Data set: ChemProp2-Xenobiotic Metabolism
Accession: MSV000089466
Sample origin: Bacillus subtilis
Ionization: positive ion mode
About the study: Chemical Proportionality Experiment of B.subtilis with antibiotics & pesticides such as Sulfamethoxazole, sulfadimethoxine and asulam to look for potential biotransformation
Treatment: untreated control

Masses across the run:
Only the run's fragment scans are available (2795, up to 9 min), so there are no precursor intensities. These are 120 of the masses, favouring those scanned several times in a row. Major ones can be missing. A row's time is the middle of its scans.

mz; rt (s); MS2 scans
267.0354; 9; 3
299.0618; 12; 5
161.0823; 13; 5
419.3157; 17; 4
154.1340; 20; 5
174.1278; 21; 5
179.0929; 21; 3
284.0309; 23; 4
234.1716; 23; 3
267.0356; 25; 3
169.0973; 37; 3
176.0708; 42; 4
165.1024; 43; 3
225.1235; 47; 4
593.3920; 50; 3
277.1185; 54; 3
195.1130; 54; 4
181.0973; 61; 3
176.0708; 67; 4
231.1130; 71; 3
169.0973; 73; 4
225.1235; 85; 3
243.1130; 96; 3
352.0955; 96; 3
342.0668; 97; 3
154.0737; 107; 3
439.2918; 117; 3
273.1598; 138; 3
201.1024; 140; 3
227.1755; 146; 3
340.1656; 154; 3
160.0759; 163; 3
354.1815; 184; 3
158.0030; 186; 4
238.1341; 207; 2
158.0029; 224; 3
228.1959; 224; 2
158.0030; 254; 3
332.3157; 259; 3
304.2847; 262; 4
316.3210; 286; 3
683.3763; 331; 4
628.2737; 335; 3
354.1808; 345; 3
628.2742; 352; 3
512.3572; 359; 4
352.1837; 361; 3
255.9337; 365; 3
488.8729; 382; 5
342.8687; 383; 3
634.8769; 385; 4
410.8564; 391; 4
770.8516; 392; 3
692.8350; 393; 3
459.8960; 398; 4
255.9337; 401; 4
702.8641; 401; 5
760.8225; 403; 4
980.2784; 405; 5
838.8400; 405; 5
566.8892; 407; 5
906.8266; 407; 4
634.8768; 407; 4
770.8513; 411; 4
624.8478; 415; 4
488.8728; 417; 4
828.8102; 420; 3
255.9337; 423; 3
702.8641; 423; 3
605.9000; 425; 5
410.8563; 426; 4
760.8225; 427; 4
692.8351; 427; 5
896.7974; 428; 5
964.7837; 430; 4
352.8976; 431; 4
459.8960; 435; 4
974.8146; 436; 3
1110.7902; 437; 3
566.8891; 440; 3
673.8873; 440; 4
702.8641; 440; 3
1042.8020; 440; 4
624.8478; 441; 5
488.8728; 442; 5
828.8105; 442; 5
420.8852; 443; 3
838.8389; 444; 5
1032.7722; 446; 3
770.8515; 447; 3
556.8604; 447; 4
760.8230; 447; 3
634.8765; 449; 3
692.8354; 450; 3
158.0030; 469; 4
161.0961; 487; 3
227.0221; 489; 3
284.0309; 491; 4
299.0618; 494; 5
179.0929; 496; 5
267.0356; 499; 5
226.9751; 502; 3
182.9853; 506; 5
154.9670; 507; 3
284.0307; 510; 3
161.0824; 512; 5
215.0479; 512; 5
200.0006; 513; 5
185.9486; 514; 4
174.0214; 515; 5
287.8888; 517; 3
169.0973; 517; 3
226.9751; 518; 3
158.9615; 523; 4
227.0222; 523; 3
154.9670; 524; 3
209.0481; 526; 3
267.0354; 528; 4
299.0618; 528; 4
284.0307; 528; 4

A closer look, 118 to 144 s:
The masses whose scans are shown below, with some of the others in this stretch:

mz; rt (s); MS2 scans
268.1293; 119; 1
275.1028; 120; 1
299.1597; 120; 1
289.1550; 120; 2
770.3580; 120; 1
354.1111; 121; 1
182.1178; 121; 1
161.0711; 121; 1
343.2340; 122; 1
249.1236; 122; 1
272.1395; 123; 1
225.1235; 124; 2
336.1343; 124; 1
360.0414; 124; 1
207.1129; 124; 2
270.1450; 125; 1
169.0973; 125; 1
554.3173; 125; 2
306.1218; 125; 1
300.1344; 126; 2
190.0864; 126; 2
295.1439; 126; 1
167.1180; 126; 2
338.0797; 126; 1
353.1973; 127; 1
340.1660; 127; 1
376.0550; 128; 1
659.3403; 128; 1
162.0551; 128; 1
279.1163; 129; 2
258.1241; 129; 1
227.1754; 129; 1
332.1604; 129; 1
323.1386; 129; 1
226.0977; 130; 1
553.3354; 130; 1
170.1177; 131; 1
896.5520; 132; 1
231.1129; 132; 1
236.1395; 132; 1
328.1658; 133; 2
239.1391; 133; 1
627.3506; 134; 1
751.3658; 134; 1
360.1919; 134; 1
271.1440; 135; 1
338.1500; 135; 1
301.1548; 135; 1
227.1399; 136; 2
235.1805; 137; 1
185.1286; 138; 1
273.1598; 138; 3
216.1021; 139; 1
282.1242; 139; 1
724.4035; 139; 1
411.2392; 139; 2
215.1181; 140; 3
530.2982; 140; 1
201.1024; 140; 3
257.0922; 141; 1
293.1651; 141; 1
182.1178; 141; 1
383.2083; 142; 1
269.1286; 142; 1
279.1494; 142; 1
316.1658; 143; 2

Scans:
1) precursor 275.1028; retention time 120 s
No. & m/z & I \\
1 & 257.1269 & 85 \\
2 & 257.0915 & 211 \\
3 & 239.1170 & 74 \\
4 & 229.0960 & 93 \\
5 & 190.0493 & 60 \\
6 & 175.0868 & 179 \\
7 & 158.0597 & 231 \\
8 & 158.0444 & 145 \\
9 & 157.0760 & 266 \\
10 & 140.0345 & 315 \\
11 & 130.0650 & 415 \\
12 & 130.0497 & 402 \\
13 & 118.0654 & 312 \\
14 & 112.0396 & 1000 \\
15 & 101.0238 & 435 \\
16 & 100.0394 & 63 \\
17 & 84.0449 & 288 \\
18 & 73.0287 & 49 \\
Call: Likely formula C14H14N2O4 ([M+H]+, ion C14H15N2O4+).
Annotated peaks: 73.0287 = C3H5O2+; 84.0449 = C4H6NO+; 100.0394 = C4H6NO2+; 101.0238 = C4H5O3+; 112.0396 = C5H6NO2+; 118.0654 = C8H8N+; 130.0497 = C5H8NO3+; 130.0650 = C9H8N+; 140.0345 = C6H6NO3+; 157.0760 = C10H9N2+; 158.0444 = C6H8NO4+; 158.0597 = C10H8NO+; 175.0868 = C10H11N2O+; 190.0493 = C10H8NO3+
Ranked candidates for C14H14N2O4 [M+H]+: O=C(O)CCC(=O)NCC(=O)c1c[nH]c2ccccc12 (in silico) (0.22); not listed (0.78)

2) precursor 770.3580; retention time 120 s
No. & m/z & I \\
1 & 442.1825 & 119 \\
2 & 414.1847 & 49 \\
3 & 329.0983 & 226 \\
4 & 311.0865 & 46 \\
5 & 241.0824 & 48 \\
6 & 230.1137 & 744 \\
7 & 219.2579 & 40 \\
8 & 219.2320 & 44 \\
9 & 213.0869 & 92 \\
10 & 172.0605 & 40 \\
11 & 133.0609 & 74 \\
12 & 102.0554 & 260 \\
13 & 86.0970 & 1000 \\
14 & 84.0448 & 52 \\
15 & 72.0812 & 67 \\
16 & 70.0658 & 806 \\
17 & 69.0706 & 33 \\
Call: Likely formula C33H51N7O14 ([M+H]+, ion C33H52N7O14+).
Annotated peaks: 70.0658 = C4H8N+; 72.0812 = C4H10N+; 84.0448 = C4H6NO+; 86.0970 = C5H12N+; 102.0554 = C4H8NO2+; 133.0609 = C4H9N2O3+; 213.0869 = C9H13N2O4+; 230.1137 = C9H16N3O4+; 241.0824 = C10H13N2O5+; 329.0983 = C13H17N2O8+; 442.1825 = C19H28N3O9+

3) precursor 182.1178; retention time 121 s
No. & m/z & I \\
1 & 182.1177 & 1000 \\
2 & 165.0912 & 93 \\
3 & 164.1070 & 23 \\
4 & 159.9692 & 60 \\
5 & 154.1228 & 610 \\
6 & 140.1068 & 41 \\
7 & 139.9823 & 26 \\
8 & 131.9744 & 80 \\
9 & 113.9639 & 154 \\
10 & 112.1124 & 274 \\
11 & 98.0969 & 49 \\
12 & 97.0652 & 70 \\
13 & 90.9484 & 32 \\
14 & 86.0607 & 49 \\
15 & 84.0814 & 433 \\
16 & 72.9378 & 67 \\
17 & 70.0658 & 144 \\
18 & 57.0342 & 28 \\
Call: The ion is C10H16NO2+.
Annotated peaks: 57.0342 = C3H5O+; 70.0658 = C4H8N+; 84.0814 = C5H10N+; 86.0607 = C4H8NO+; 97.0652 = C6H9O+; 98.0969 = C6H12N+; 112.1124 = C7H14N+; 140.1068 = C8H14NO+; 154.1228 = C9H16NO+; 165.0912 = C10H13O2+; 182.1177 = C10H16NO2+ (precursor)

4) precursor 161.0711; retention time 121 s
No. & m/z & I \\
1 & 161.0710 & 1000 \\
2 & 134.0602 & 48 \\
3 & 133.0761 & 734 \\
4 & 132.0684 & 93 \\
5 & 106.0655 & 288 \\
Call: Likely formula C9H8N2O ([M+H]+, ion C9H9N2O+).
Annotated peaks: 106.0655 = C7H8N+; 132.0684 = C8H8N2+•; 133.0761 = C8H9N2+; 134.0602 = C8H8NO+; 161.0710 = C9H9N2O+ (precursor)
Ranked candidates for C9H8N2O [M+H]+: N-(1H-indol-3-yl)formamide, O=CNc1c[nH]c2ccccc12 (0.20); 4-(1,3-oxazol-5-yl)aniline, Nc1ccc(-c2cnco2)cc1 (0.04); not listed (0.76)

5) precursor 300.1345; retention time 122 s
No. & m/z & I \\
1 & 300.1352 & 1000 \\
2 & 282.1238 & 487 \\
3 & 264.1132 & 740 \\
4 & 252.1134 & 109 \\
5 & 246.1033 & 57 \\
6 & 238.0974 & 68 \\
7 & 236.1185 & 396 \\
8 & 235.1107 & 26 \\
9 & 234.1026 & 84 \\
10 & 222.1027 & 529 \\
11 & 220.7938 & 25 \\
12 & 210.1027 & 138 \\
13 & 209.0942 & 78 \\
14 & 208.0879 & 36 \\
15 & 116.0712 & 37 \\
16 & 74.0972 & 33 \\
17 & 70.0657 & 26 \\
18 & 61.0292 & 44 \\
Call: Likely formula C16H17N3O3 ([M+H]+, ion C16H18N3O3+).
Annotated peaks: 61.0292 = C2H5O2+; 74.0972 = C4H12N+; 116.0712 = C5H10NO2+; 208.0879 = C13H10N3+; 209.0942 = C13H11N3+•; 210.1027 = C13H12N3+; 222.1027 = C14H12N3+; 234.1026 = C15H12N3+; 236.1185 = C15H14N3+; 238.0974 = C14H12N3O+; 246.1033 = C16H12N3+; 252.1134 = C15H14N3O+; 264.1132 = C16H14N3O+; 282.1238 = C16H16N3O2+; 300.1352 = C16H18N3O3+ (precursor)

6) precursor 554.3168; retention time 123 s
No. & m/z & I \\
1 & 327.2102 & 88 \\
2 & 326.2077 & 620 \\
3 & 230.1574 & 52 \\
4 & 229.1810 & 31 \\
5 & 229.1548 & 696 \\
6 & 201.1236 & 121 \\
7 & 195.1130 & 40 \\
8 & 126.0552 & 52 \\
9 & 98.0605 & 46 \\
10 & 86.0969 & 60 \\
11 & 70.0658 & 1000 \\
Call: Likely formula C26H43N5O8 ([M+H]+, ion C26H44N5O8+). Class: Polypeptides.
Annotated peaks: 70.0658 = C4H8N+; 86.0969 = C5H12N+; 98.0605 = C5H8NO+; 126.0552 = C6H8NO2+; 201.1236 = C9H17N2O3+; 229.1548 = C11H21N2O3+; 326.2077 = C16H28N3O4+
Ranked candidates for C26H43N5O8 [M+H]+: CCC(C)C(NC(=O)C1CCCN1C(=O)C1CCCN1C(=O)C(NC(=O)C(N)CC(=O)O)C(C)CC)C(=O)O (in silico) (0.11); not listed (0.89)

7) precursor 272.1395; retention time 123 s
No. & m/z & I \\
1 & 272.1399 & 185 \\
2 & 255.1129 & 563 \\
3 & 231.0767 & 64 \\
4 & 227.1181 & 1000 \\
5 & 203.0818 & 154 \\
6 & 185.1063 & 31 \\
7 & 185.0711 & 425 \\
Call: Tentative composition C15H18N3O2+.
Annotated peaks: 185.0711 = C11H9N2O+; 203.0818 = C11H11N2O2+; 227.1181 = C14H15N2O+; 255.1129 = C15H15N2O2+; 272.1399 = C15H18N3O2+ (precursor)
Ranked candidates for C15H17N3O2 [M+H]+: O=C(Cc1c[nH]c2ccccc12)NC(=O)C1CCCN1 (in silico) (0.19); not listed (0.81)

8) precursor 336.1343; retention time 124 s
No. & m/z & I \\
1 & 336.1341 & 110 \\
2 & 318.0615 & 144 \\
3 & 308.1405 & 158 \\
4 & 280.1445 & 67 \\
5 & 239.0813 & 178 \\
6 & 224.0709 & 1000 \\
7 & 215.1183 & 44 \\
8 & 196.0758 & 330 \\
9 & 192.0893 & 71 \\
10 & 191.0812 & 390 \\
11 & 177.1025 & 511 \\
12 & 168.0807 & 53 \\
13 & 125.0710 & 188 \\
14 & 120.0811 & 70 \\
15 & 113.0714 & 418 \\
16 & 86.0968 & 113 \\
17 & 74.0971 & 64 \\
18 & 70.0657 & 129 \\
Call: The ion is C19H18N3O3+.
Annotated peaks: 70.0657 = C4H8N+; 113.0714 = C5H9N2O+; 120.0811 = C8H10N+; 125.0710 = C6H9N2O+; 168.0807 = C12H10N+; 177.1025 = C10H13N2O+; 191.0812 = C10H11N2O2+; 196.0758 = C13H10NO+; 215.1183 = C13H15N2O+; 224.0709 = C14H10NO2+; 239.0813 = C14H11N2O2+; 280.1445 = C17H18N3O+; 308.1405 = C18H18N3O2+; 336.1341 = C19H18N3O3+ (precursor)

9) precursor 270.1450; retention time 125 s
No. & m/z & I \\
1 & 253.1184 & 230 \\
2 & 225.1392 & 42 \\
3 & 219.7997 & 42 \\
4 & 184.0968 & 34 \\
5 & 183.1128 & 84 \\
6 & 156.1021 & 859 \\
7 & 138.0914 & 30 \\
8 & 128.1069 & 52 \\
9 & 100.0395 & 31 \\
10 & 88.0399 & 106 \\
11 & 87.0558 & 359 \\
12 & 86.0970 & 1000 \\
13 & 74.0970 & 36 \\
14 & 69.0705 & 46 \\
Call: The ion is C12H20N3O4+. Class: Carboxylic acids and derivatives.
Annotated peaks: 69.0705 = C5H9+; 86.0970 = C5H12N+; 87.0558 = C3H7N2O+; 88.0399 = C3H6NO2+; 128.1069 = C7H14NO+; 156.1021 = C8H14NO2+; 183.1128 = C9H15N2O2+; 253.1184 = C12H17N2O4+

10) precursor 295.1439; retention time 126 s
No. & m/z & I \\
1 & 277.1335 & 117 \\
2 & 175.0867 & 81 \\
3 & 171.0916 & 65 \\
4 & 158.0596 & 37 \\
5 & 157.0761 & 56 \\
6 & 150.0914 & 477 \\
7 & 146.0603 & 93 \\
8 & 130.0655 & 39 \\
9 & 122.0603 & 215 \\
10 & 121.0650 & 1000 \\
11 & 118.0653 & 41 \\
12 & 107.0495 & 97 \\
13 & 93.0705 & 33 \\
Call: Likely formula C18H18N2O2 ([M+H]+, ion C18H19N2O2+).
Annotated peaks: 107.0495 = C7H7O+; 118.0653 = C8H8N+; 121.0650 = C8H9O+; 122.0603 = C7H8NO+; 146.0603 = C9H8NO+; 150.0914 = C9H12NO+; 157.0761 = C10H9N2+; 171.0916 = C11H11N2+; 175.0867 = C10H11N2O+; 277.1335 = C18H17N2O+
Ranked candidates for C18H18N2O2 [M+H]+: O=C(CNCCc1ccc(O)cc1)c1c[nH]c2ccccc12 (in silico) (0.22); not listed (0.78)

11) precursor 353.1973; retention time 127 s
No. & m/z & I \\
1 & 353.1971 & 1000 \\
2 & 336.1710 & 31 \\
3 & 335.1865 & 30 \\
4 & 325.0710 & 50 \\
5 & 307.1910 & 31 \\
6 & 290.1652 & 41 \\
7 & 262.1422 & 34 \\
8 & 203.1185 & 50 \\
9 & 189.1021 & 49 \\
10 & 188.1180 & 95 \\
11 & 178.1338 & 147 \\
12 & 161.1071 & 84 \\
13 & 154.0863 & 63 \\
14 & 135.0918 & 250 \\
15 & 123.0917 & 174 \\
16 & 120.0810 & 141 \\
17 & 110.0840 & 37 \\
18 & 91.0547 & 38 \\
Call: Likely formula C20H24N4O2 ([M+H]+, ion C20H25N4O2+).
Annotated peaks: 91.0547 = C7H7+; 120.0810 = C8H10N+; 123.0917 = C7H11N2+; 135.0918 = C8H11N2+; 154.0863 = C8H12NO2+; 161.1071 = C10H13N2+; 178.1338 = C10H16N3+; 188.1180 = C11H14N3+; 189.1021 = C11H13N2O+; 203.1185 = C12H15N2O+; 262.1422 = C13H18N4O2+•; 290.1652 = C19H20N3+; 335.1865 = C20H23N4O+; 336.1710 = C20H22N3O2+; 353.1971 = C20H25N4O2+ (precursor)

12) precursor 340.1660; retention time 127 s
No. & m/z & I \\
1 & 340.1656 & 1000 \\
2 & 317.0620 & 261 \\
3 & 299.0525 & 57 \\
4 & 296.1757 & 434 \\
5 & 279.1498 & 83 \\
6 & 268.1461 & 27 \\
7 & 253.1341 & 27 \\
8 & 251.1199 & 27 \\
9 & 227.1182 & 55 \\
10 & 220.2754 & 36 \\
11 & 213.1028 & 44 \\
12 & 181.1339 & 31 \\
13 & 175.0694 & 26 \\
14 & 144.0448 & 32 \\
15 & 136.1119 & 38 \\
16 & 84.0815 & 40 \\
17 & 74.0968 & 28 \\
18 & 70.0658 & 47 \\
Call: The ion is C19H22N3O3+. This scan alone may not settle the call.
Annotated peaks: 70.0658 = C4H8N+; 74.0968 = C4H12N+; 84.0815 = C5H10N+; 136.1119 = C9H14N+; 144.0448 = C9H6NO+; 181.1339 = C10H17N2O+; 213.1028 = C13H13N2O+; 227.1182 = C14H15N2O+; 253.1341 = C16H17N2O+; 279.1498 = C18H19N2O+; 296.1757 = C18H22N3O+; 340.1656 = C19H22N3O3+ (precursor)

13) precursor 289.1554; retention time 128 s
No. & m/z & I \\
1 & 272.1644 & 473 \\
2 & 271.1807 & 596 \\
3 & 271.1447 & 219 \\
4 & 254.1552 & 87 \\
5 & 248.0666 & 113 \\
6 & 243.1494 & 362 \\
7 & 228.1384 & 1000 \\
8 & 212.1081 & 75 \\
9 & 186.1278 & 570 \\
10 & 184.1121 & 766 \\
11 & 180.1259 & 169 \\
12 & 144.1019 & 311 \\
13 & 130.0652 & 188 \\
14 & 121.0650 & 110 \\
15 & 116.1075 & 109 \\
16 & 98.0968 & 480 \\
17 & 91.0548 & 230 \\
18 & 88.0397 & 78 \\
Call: Likely formula C16H20N2O3 ([M+H]+, ion C16H21N2O3+).
Annotated peaks: 88.0397 = C3H6NO2+; 91.0548 = C7H7+; 98.0968 = C6H12N+; 116.1075 = C6H14NO+; 121.0650 = C8H9O+; 130.0652 = C9H8N+; 144.1019 = C7H14NO2+; 180.1259 = C10H16N2O+•; 184.1121 = C13H14N+; 186.1278 = C13H16N+; 212.1081 = C14H14NO+; 228.1384 = C15H18NO+; 243.1494 = C15H19N2O+; 271.1447 = C16H19N2O2+

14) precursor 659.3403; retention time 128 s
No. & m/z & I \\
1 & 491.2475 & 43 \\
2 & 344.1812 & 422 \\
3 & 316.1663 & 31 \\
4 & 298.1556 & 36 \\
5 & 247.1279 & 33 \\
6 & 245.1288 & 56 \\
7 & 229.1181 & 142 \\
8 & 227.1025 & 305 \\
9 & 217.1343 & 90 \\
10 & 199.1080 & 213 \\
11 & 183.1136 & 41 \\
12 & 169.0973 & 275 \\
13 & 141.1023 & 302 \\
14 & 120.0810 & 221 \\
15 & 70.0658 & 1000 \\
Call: Likely formula C32H46N6O9 ([M+H]+, ion C32H47N6O9+). Class: Carboxylic acids and derivatives.
Annotated peaks: 70.0658 = C4H8N+; 120.0810 = C8H10N+; 141.1023 = C7H13N2O+; 169.0973 = C8H13N2O2+; 183.1136 = C9H15N2O2+; 199.1080 = C9H15N2O3+; 217.1343 = C13H17N2O+; 227.1025 = C10H15N2O4+; 229.1181 = C10H17N2O4+; 245.1288 = C14H17N2O2+; 491.2475 = C19H35N6O9+
Ranked candidates for C32H46N6O9 [M+H]+: CC(N)C(=O)N1CCCC1C(=O)NC(Cc1ccccc1)C(=O)N1CCCC1C(=O)NC(CCC(=O)O)C(=O)NC(C(=O)O)C(C)C (in silico) (0.24); not listed (0.76)

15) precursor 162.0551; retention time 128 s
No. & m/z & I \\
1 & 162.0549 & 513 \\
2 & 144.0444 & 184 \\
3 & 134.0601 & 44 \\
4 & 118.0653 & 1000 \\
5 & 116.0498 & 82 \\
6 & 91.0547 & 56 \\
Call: [M+H]+, C9H7NO2, O=C(O)c1c[nH]c2ccccc12, Indole-3-carboxylic acid [level 2].
Annotated peaks: 91.0547 = C7H7+; 116.0498 = C8H6N+; 118.0653 = C8H8N+; 134.0601 = C8H8NO+; 144.0444 = C9H6NO+; 162.0549 = C9H8NO2+ (precursor)

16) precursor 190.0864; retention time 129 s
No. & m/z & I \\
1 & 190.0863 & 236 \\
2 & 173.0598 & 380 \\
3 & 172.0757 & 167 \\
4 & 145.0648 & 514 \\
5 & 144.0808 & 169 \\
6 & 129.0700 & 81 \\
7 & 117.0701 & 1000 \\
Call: Likely formula C11H11NO2 ([M+H]+, ion C11H12NO2+).
Annotated peaks: 117.0701 = C9H9+; 129.0700 = C10H9+; 144.0808 = C10H10N+; 145.0648 = C10H9O+; 172.0757 = C11H10NO+; 173.0598 = C11H9O2+; 190.0863 = C11H12NO2+ (precursor)

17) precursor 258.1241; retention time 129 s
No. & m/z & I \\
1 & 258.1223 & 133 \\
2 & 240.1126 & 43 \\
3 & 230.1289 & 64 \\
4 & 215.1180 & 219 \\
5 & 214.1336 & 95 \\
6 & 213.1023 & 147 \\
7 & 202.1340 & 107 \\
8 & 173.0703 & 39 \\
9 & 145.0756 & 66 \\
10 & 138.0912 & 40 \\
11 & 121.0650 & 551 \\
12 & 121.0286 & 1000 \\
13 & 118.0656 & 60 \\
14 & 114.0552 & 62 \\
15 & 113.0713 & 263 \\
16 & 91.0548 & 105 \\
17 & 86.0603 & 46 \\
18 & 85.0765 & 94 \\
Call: Tentative composition C14H16N3O2+. This ion alone may not settle the call.
Annotated peaks: 85.0765 = C4H9N2+; 86.0603 = C4H8NO+; 91.0548 = C7H7+; 113.0713 = C5H9N2O+; 114.0552 = C5H8NO2+; 118.0656 = C8H8N+; 121.0286 = C7H5O2+; 121.0650 = C8H9O+; 138.0912 = C8H12NO+; 145.0756 = C9H9N2+; 202.1340 = C12H16N3+; 213.1023 = C13H13N2O+; 214.1336 = C13H16N3+; 215.1180 = C13H15N2O+; 230.1289 = C13H16N3O+; 240.1126 = C14H14N3O+; 258.1223 = C14H16N3O2+ (precursor)

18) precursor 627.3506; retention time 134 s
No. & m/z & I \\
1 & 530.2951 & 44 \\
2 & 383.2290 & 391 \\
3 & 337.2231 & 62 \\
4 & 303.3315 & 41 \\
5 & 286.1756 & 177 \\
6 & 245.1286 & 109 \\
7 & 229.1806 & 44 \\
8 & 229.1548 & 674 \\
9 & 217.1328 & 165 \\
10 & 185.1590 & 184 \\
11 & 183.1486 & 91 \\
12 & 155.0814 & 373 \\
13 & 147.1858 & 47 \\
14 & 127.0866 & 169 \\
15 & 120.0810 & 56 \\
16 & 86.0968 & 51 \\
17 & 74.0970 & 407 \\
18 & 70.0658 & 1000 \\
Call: Likely Isoleucine, L-prolyl-phenylalanyl-prolylglycyl-prolyl-, CCC(C)C(NC(=O)C1CCCN1C(=O)CNC(=O)C1CCCN1C(=O)C(Cc1ccccc1)NC(=O)C1CCCN1)C(=O)O or a close isomer (C32H46N6O7, [M+H]+).
Annotated peaks: 70.0658 = C4H8N+; 74.0970 = C4H12N+; 86.0968 = C5H12N+; 120.0810 = C8H10N+; 127.0866 = C6H11N2O+; 155.0814 = C7H11N2O2+; 217.1328 = C11H15N5+•; 229.1548 = C11H21N2O3+; 229.1806 = C13H25O3+; 245.1286 = C14H17N2O2+; 286.1756 = C11H22N6O3+•; 383.2290 = C18H31N4O5+

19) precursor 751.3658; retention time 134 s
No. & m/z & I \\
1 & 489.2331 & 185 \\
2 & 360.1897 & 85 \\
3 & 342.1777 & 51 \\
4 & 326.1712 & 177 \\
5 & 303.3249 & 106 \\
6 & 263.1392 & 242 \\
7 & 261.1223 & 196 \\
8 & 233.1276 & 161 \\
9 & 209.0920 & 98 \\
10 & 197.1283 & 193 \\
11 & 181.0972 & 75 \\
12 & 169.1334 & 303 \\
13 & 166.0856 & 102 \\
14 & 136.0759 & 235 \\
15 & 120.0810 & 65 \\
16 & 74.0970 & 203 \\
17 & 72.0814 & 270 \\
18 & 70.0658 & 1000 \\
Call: [M+H]+ of C38H50N6O10; a weak lead is CC(C)C(NC(=O)C1CCCN1C(=O)C(N)Cc1ccc(O)cc1)C(=O)NC(CCC(=O)O)C(=O)N1CCCC1C(=O)NC(Cc1ccccc1)C(=O)O or something close to it.
Annotated peaks: 70.0658 = C4H8N+; 72.0814 = C4H10N+; 74.0970 = C4H12N+; 120.0810 = C8H10N+; 136.0759 = C8H10NO+; 169.1334 = C9H17N2O+; 181.0972 = C9H13N2O2+; 197.1283 = C10H17N2O2+; 209.0920 = C10H13N2O3+; 233.1276 = C11H15N5O+•; 261.1223 = C12H15N5O2+•; 263.1392 = C14H19N2O3+; 326.1712 = C15H24N3O5+; 342.1777 = C14H24N5O5+; 489.2331 = C21H35N3O10+•

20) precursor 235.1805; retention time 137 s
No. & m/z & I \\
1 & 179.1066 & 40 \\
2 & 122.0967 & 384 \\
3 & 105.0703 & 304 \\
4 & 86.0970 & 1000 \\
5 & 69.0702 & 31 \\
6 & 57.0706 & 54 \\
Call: Likely formula C14H22N2O ([M+H]+, ion C14H23N2O+).
Annotated peaks: 57.0706 = C4H9+; 86.0970 = C5H12N+; 105.0703 = C8H9+; 122.0967 = C8H12N+

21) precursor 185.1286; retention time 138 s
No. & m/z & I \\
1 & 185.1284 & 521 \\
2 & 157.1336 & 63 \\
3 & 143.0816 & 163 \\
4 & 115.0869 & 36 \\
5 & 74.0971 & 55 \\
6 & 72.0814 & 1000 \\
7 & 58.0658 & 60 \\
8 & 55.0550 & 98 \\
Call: Likely formula C9H16N2O2 ([M+H]+, ion C9H17N2O2+).
Annotated peaks: 55.0550 = C4H7+; 58.0658 = C3H8N+; 72.0814 = C4H10N+; 74.0971 = C4H12N+; 143.0816 = C6H11N2O2+; 157.1336 = C8H17N2O+; 185.1284 = C9H17N2O2+ (precursor)
Ranked candidates for C9H16N2O2 [M+H]+: 5-propan-2-yl-3-propylimidazolidine-2,4-dione, CCCN1C(=O)NC(C(C)C)C1=O (0.14); not listed (0.86)

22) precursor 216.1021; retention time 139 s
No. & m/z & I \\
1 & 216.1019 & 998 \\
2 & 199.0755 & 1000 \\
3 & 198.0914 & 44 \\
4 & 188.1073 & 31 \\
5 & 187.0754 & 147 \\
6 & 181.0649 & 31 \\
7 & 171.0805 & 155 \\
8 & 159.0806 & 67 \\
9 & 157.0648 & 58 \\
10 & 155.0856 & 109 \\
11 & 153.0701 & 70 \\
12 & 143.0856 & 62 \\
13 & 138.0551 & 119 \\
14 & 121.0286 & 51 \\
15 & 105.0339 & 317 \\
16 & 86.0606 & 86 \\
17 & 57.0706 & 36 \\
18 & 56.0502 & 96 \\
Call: Likely formula C13H13NO2 ([M+H]+, ion C13H14NO2+).
Annotated peaks: 56.0502 = C3H6N+; 86.0606 = C4H8NO+; 105.0339 = C7H5O+; 121.0286 = C7H5O2+; 138.0551 = C7H8NO2+; 143.0856 = C11H11+; 153.0701 = C12H9+; 155.0856 = C12H11+; 157.0648 = C11H9O+; 159.0806 = C11H11O+; 171.0805 = C12H11O+; 187.0754 = C12H11O2+; 198.0914 = C13H12NO+; 199.0755 = C13H11O2+; 216.1019 = C13H14NO2+ (precursor)

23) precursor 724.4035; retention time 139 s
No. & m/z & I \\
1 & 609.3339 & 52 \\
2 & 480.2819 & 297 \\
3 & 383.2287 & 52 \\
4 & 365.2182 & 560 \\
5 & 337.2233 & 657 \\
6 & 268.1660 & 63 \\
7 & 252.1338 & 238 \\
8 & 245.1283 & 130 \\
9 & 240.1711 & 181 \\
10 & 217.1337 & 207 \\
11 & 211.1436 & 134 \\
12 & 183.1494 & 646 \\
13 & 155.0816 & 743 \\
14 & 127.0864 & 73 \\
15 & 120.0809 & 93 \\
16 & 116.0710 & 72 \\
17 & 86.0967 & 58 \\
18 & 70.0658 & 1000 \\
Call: Likely formula C37H53N7O8 ([M+H]+, ion C37H54N7O8+).
Annotated peaks: 70.0658 = C4H8N+; 86.0967 = C5H12N+; 116.0710 = C5H10NO2+; 120.0809 = C8H10N+; 127.0864 = C6H11N2O+; 155.0816 = C7H11N2O2+; 183.1494 = C10H19N2O+; 211.1436 = C11H19N2O2+; 217.1337 = C13H17N2O+; 240.1711 = C12H22N3O2+; 245.1283 = C14H17N2O2+; 268.1660 = C13H22N3O3+; 383.2287 = C18H31N4O5+; 480.2819 = C23H38N5O6+
Ranked candidates for C37H53N7O8 [M+H]+: CCC(C)C(NC(=O)C1CCCN1C(=O)CNC(=O)C1CCCN1C(=O)C(Cc1ccccc1)NC(=O)C1CCCN1)C(=O)N1CCCC1C(=O)O (in silico) (0.09); CC(C)CC(NC(=O)C1CCCN1C(=O)CNC(=O)C1CCCN1C(=O)C(Cc1ccccc1)NC(=O)C1CCCN1)C(=O)N1CCCC1C(=O)O (in silico) (0.03); not listed (0.88)

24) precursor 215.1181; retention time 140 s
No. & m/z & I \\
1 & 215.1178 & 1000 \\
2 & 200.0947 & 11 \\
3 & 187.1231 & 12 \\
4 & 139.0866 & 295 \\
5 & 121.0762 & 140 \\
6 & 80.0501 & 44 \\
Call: The ion is C13H15N2O+. Possibly formed in the source.
Annotated peaks: 80.0501 = C5H6N+; 121.0762 = C7H9N2+; 139.0866 = C7H11N2O+; 215.1178 = C13H15N2O+ (precursor)

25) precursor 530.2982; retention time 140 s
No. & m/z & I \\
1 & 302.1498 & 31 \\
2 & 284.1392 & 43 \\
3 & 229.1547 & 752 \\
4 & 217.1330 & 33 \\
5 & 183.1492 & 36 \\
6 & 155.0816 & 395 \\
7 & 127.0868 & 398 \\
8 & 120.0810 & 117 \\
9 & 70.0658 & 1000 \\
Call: Likely formula C27H39N5O6 ([M+H]+, ion C27H40N5O6+). Class: Polypeptides.
Annotated peaks: 70.0658 = C4H8N+; 120.0810 = C8H10N+; 127.0868 = C6H11N2O+; 155.0816 = C7H11N2O2+; 229.1547 = C11H21N2O3+; 284.1392 = C16H18N3O2+
Ranked candidates for C27H39N5O6 [M+H]+: CCC(C)C(NC(=O)C1CCCN1C(=O)C(Cc1ccccc1)NC(=O)C1CCCN1C(=O)CN)C(=O)O (0.49); CC(C)CC(NC(=O)C1CCCN1C(=O)C(Cc1ccccc1)NC(=O)C1CCCN1C(=O)CN)C(=O)O (0.21); not listed (0.30)

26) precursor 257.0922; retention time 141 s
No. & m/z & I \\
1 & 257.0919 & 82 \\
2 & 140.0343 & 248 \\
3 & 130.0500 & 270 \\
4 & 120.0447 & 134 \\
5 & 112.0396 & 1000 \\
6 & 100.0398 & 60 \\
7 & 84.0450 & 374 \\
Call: The ion is C14H13N2O3+.
Annotated peaks: 84.0450 = C4H6NO+; 100.0398 = C4H6NO2+; 112.0396 = C5H6NO2+; 120.0447 = C7H6NO+; 130.0500 = C5H8NO3+; 140.0343 = C6H6NO3+; 257.0919 = C14H13N2O3+ (precursor)

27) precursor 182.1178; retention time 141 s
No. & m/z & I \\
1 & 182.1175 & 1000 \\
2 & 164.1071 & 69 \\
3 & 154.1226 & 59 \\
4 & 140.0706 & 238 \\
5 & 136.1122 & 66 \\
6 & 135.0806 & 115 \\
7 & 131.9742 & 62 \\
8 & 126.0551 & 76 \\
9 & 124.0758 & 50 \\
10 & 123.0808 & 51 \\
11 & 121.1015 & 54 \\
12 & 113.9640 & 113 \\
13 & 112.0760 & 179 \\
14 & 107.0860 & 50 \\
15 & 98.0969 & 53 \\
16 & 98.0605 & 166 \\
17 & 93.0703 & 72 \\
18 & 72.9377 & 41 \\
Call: The ion is C10H16NO2+.
Annotated peaks: 93.0703 = C7H9+; 98.0605 = C5H8NO+; 98.0969 = C6H12N+; 107.0860 = C8H11+; 112.0760 = C6H10NO+; 121.1015 = C9H13+; 123.0808 = C8H11O+; 124.0758 = C7H10NO+; 126.0551 = C6H8NO2+; 135.0806 = C9H11O+; 136.1122 = C9H14N+; 140.0706 = C7H10NO2+; 154.1226 = C9H16NO+; 164.1071 = C10H14NO+; 182.1175 = C10H16NO2+ (precursor)

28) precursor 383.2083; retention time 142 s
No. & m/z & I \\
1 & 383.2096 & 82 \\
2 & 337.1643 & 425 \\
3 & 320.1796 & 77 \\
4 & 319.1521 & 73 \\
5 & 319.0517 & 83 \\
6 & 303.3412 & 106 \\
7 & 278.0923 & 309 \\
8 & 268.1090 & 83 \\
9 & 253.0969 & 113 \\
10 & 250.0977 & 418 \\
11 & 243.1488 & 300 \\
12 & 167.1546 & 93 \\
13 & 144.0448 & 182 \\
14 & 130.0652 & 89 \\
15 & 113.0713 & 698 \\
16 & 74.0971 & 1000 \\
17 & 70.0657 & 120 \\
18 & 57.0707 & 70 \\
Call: Small ions: 167.1546 C10H19N2+, 130.0652 C9H8N+, 113.0713 C5H9N2O+, 70.0657 C4H8N+. No confident formula. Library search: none.

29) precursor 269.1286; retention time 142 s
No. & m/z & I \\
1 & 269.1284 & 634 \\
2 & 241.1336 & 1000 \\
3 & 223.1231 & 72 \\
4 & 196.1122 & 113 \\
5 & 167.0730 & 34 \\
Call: Likely formula C16H16N2O2 ([M+H]+, ion C16H17N2O2+).
Annotated peaks: 196.1122 = C14H14N+; 223.1231 = C15H15N2+; 241.1336 = C15H17N2O+; 269.1284 = C16H17N2O2+ (precursor)
Ranked candidates for C16H16N2O2 [M+H]+: 1-butyl-9H-pyrido[3,4-b]indole-3-carboxylic acid, CCCCc1nc(C(=O)O)cc2c1[nH]c1ccccc12 (0.35); CC(C)Cc1nc(C(=O)O)cc2c1[nH]c1ccccc12 (in silico) (0.12); not listed (0.53)

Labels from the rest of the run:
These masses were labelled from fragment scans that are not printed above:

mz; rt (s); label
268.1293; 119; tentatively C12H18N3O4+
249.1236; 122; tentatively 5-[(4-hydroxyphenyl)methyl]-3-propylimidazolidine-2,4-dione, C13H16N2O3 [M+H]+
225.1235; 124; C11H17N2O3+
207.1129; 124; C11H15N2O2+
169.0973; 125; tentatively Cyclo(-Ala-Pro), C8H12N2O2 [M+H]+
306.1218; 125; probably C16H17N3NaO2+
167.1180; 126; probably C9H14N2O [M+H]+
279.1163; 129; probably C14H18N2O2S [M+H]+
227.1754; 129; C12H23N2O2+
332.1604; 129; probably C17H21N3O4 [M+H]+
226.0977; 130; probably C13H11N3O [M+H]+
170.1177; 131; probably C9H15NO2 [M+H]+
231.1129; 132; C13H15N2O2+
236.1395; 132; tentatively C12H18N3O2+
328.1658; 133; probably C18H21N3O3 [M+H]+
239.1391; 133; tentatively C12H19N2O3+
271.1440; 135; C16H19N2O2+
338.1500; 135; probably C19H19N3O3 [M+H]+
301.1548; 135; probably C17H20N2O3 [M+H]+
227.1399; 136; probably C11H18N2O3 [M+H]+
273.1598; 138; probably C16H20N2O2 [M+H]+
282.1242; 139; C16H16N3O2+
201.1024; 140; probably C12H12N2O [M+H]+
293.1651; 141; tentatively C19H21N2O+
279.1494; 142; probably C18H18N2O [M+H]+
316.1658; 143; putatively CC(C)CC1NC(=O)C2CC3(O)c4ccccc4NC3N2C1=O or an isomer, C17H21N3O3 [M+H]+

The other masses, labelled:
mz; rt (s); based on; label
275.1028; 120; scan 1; probably C14H14N2O4 [M+H]+
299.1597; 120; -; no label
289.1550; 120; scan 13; probably C16H20N2O3 [M+H]+
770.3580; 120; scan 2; probably C33H51N7O14 [M+H]+
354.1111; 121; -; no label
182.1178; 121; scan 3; C10H16NO2+
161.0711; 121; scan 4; probably C9H8N2O [M+H]+
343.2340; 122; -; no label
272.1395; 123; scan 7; tentatively C15H18N3O2+
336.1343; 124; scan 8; C19H18N3O3+
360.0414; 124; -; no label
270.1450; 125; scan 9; C12H20N3O4+
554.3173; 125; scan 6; probably C26H43N5O8 [M+H]+
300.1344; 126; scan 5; probably C16H17N3O3 [M+H]+
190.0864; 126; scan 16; probably C11H11NO2 [M+H]+
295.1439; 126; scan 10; probably C18H18N2O2 [M+H]+
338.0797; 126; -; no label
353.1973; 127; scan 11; probably C20H24N4O2 [M+H]+
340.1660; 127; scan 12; probably C19H22N3O3+
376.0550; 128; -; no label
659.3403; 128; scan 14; probably C32H46N6O9 [M+H]+
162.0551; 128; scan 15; putatively Indole-3-carboxylic acid, C9H7NO2 [M+H]+
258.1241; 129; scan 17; tentatively C14H16N3O2+
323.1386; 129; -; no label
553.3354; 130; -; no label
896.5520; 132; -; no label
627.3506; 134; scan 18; likely Isoleucine, L-prolyl-phenylalanyl-prolylglycyl-prolyl- or an isomer, C32H46N6O7 [M+H]+
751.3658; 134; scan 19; tentatively CC(C)C(NC(=O)C1CCCN1C(=O)C(N)Cc1ccc(O)cc1)C(=O)NC(CCC(=O)O)C(=O)N1CCCC1C(=O)NC(Cc1ccccc1)C(=O)O or an isomer, C38H50N6O10 [M+H]+
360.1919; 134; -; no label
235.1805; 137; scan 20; probably C14H22N2O [M+H]+
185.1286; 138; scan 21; probably C9H16N2O2 [M+H]+
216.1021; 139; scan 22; probably C13H13NO2 [M+H]+
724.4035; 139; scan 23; probably C37H53N7O8 [M+H]+
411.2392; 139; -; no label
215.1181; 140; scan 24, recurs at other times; C13H15N2O+ (perhaps background, or a peak's tail)
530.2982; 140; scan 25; probably C27H39N5O6 [M+H]+
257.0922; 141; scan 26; C14H13N2O3+
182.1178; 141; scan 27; C10H16NO2+
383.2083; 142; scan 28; no label
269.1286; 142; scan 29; probably C16H16N2O2 [M+H]+